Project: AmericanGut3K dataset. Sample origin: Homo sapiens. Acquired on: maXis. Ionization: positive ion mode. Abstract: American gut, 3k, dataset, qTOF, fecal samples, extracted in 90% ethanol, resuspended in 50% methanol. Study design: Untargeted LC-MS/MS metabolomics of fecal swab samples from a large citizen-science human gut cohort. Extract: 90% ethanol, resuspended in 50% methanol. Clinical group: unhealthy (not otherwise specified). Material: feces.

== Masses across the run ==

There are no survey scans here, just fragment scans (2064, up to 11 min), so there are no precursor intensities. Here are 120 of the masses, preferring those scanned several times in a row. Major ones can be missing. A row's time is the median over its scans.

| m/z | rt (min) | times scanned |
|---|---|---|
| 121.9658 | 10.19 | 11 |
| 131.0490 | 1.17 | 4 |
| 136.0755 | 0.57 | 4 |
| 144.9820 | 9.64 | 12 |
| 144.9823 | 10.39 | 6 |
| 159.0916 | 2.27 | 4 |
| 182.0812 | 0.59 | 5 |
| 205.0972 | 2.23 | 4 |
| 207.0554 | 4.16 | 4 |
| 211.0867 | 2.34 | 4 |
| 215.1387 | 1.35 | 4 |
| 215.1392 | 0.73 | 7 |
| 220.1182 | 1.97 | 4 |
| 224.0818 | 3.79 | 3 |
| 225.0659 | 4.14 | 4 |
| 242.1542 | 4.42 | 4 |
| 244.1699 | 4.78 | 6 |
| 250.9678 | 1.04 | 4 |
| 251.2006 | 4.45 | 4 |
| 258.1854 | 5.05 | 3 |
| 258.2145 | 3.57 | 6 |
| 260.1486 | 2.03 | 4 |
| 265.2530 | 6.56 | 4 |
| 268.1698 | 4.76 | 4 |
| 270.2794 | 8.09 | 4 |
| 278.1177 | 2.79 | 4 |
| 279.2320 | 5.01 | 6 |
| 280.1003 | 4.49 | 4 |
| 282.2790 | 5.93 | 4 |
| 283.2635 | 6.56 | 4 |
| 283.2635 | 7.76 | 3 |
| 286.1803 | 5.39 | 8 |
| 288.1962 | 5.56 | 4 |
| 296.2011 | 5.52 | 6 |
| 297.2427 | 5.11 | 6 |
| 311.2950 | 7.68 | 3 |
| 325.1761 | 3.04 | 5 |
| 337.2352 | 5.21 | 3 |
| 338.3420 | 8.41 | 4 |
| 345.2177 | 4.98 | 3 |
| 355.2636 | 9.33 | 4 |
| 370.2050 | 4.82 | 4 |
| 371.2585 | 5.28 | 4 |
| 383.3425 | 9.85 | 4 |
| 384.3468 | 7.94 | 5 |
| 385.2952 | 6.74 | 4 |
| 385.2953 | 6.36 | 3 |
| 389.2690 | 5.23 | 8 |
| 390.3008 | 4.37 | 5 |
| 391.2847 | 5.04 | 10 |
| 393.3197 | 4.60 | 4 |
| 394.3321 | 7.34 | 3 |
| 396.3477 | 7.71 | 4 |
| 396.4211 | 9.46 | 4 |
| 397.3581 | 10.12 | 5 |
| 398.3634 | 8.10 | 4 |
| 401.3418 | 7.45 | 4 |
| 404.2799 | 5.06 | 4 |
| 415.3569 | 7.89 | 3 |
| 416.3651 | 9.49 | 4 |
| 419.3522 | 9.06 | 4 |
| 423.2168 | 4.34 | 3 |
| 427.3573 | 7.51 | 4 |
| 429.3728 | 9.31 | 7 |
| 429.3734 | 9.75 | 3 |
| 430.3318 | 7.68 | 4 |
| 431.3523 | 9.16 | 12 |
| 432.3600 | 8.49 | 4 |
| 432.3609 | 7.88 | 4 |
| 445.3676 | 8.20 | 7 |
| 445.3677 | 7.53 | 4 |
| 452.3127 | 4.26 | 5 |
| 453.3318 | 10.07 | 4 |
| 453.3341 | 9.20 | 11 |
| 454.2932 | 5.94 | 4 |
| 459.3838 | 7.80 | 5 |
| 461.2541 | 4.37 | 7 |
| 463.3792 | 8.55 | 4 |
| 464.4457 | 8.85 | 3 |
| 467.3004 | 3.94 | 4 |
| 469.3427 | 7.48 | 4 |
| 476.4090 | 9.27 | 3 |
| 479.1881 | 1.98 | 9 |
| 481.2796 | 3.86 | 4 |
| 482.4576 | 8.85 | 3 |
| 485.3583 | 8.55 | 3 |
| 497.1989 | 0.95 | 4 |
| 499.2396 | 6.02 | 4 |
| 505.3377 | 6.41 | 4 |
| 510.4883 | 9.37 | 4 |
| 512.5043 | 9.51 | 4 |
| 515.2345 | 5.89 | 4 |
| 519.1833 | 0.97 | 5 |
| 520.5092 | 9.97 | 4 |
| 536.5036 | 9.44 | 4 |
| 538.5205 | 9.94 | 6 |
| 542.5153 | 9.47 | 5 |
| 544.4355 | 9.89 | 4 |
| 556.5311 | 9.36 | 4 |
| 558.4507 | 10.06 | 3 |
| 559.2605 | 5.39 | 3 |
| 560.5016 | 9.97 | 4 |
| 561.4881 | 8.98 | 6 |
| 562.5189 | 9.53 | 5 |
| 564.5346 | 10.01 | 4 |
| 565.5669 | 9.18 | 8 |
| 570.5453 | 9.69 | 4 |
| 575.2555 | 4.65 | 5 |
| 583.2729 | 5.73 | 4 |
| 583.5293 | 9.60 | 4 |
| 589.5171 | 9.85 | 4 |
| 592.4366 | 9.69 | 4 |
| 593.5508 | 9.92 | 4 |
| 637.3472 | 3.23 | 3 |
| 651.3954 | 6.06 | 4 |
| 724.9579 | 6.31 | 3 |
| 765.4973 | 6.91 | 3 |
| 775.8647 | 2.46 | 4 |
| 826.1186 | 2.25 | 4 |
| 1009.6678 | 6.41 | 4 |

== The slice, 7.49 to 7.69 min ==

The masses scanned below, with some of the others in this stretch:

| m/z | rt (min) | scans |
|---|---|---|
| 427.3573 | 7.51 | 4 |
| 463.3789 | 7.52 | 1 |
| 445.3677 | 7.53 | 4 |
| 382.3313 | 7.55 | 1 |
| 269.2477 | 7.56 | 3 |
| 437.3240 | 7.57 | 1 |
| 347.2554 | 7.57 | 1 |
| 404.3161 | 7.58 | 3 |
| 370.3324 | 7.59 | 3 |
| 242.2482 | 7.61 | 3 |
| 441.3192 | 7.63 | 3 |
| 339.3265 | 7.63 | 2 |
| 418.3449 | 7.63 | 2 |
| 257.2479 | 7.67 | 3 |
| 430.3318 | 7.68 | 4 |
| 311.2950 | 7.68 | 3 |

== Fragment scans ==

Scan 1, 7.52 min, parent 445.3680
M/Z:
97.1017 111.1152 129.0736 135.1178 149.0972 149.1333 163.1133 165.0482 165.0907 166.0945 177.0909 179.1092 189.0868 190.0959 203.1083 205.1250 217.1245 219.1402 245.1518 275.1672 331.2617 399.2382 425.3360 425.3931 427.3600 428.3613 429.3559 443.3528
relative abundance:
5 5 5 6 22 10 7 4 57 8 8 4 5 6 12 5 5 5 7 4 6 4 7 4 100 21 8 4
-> Ion formula C29H49O3+; adduct and structure open. This scan alone may not settle the call.

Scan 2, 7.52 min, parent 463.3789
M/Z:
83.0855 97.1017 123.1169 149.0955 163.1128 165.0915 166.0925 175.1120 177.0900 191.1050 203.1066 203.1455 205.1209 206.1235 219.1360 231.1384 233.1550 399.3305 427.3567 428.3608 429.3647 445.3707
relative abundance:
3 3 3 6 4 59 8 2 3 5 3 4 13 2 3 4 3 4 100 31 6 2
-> Ion formula C29H51O4+; adduct and structure open. This scan alone may not settle the call.
Assigned peaks: 427.3567: C29H47O2+; 165.0915: C10H13O2+; 149.0955: C10H13O+

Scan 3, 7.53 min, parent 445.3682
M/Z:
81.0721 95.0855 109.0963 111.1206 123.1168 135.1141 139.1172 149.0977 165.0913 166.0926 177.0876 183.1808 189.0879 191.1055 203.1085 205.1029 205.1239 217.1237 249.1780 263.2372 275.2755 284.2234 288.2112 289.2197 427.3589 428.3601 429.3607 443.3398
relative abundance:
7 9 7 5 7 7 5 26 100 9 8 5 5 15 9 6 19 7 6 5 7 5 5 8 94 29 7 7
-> Ion formula C29H49O3+; adduct and structure open. This scan alone may not settle the call.

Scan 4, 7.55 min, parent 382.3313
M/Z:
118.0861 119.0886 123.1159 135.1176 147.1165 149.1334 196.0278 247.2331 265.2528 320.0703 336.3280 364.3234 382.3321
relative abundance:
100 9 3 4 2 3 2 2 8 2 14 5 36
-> Likely formula C23H43NO3 ([M+H]+, ion C23H44NO3+). Likely class: Carboxylic acids and derivatives. This scan alone may not settle the call.
Assigned peaks: 382.3321: precursor; 265.2528: C18H33O+; 118.0861: C5H12NO2+

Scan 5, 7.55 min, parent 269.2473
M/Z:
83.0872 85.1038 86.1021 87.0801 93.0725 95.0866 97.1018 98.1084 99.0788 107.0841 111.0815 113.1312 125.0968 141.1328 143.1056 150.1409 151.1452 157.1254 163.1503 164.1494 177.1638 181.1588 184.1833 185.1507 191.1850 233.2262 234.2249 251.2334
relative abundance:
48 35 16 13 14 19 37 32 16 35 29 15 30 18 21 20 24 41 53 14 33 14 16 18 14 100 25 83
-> Ion formula probably C17H33O2+.

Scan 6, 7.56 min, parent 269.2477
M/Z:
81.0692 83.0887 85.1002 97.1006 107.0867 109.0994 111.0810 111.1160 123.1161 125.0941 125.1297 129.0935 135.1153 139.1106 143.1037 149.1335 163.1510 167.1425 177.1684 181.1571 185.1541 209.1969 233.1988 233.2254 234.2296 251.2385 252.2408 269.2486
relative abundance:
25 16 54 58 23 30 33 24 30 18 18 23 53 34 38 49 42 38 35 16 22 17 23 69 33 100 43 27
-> Ion formula C17H33O2+; adduct and structure open.

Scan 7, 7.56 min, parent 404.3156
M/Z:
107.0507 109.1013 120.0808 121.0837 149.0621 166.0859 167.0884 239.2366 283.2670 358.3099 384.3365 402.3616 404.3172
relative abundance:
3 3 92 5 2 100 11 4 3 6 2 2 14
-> Likely Phe-C16:0, CCCCCCCCCCCCCCCC(=O)NC(Cc1ccccc1)C(=O)O or a close isomer (C25H41NO3, [M+H]+). Likely class: Carboxylic acids and derivatives.
Assigned peaks: 404.3172: precursor; 358.3099: C24H40NO+; 239.2366: C16H31O+; 166.0859: C9H12NO2+; 120.0808: C8H10N+

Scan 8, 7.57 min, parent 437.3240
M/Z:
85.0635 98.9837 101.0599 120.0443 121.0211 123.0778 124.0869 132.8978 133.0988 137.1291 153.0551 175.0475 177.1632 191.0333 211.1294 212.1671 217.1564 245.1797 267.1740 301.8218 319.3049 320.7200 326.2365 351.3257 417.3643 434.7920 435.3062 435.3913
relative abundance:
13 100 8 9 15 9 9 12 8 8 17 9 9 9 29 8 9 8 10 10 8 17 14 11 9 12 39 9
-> Small ions: 124.0869 C6H10N3+, 101.0599 C5H9O2+.

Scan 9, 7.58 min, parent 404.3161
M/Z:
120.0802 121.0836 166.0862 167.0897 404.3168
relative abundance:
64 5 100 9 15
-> Likely Phe-C16:0, CCCCCCCCCCCCCCCC(=O)NC(Cc1ccccc1)C(=O)O or a close isomer (C25H41NO3, [M+H]+). Likely class: Carboxylic acids and derivatives.
Assigned peaks: 404.3168: precursor; 166.0862: C9H12NO2+; 120.0802: C8H10N+

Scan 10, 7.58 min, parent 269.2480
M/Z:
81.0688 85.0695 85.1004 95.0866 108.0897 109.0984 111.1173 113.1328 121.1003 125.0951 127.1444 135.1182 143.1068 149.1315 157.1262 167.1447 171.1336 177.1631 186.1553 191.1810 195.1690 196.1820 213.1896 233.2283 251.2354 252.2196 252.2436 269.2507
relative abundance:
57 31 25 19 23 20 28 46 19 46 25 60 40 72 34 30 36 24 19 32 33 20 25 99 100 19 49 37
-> Ion formula probably C17H33O2+.

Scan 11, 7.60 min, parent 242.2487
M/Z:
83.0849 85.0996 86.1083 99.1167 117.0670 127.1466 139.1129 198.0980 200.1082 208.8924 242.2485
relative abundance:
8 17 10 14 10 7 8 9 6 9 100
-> Ion formula C15H32NO+; adduct and structure open. This scan alone may not settle the call.

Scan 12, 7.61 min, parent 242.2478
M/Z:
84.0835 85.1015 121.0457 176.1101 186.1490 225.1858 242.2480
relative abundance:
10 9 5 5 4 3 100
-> Ion formula probably C15H32NO+. This scan alone may not settle the call.

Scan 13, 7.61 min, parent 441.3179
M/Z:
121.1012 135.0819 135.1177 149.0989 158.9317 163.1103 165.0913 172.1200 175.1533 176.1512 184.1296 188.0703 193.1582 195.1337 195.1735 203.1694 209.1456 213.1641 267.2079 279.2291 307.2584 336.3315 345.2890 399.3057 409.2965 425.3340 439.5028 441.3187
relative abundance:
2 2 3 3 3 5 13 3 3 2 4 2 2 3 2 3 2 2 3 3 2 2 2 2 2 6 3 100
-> Mass differences fit C2H2O to 399.3057. Small ions: 165.0913 C10H13O2+, 121.1012 C9H13+.

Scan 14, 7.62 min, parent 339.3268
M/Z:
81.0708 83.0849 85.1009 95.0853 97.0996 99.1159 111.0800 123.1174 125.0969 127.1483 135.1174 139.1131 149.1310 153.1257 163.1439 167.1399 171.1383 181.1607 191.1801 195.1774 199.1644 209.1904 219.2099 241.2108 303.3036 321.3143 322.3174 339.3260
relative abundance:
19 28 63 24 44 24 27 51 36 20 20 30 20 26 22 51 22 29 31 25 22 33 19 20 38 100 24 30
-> Ion formula C22H43O2+; adduct and structure open.

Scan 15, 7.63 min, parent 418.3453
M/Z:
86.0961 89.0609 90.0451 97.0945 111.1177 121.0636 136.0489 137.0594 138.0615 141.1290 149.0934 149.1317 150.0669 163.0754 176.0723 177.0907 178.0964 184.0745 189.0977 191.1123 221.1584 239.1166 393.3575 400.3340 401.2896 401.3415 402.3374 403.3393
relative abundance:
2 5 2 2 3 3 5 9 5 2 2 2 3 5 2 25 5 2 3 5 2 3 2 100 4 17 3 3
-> Mass differences fit H2O to 400.3340. Formula candidates: C23H49NO3P+, score 0.12.

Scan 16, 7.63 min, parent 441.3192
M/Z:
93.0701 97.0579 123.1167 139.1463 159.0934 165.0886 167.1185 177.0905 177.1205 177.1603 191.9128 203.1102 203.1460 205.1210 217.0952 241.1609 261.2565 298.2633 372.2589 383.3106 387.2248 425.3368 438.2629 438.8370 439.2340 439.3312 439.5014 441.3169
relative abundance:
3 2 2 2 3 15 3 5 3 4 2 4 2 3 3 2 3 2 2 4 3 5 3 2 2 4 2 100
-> Mass differences fit C6H12O6 to 261.2565. Small ions: 123.1167 C9H15+, 93.0701 C7H9+.

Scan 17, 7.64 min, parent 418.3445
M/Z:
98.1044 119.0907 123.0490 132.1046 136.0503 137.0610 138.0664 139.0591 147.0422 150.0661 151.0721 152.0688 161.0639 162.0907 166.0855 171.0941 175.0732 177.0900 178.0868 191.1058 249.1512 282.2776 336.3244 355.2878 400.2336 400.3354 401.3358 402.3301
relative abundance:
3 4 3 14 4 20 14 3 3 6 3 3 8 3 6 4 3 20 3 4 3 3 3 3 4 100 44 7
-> Ion formula probably C25H44N3O2+. This scan alone may not settle the call.

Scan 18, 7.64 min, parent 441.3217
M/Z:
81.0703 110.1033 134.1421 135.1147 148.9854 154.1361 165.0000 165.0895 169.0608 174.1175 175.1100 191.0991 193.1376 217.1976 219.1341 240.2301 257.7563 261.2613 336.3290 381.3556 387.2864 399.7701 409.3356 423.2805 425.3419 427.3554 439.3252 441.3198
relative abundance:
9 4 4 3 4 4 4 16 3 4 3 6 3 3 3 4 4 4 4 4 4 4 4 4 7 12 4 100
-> Small ions: 169.0608 C7H9N2O3+, 81.0703 C6H9+.

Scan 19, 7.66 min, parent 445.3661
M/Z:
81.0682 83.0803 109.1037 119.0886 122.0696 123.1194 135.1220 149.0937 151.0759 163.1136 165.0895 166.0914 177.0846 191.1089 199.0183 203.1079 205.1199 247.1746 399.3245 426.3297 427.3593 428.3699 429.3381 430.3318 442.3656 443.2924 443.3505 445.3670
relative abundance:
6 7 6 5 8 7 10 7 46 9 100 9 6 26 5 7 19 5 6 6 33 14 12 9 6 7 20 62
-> Ion formula probably C29H49O3+. This scan alone may not settle the call.

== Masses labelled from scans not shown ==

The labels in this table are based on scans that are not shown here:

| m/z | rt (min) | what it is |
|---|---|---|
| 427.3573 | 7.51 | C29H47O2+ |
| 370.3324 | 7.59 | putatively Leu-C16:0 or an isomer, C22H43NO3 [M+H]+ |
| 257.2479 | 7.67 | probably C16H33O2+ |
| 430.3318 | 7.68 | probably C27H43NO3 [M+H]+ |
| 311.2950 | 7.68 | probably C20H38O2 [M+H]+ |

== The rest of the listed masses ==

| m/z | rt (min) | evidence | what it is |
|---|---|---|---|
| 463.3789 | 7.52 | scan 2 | probably C29H51O4+ |
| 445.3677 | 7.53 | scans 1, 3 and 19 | probably C29H49O3+ |
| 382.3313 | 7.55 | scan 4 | probably C23H43NO3 [M+H]+ |
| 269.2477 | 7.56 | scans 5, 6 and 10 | tentatively C17H33O2+ |
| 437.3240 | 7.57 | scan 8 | unknown |
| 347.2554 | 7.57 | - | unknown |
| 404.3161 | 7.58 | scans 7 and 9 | likely Phe-C16:0 or an isomer, C25H41NO3 [M+H]+ |
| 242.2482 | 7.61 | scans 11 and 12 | probably C15H32NO+ |
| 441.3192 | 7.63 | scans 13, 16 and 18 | unknown |
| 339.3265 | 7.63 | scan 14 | probably C22H43O2+ |
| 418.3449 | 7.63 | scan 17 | tentatively C25H44N3O2+ |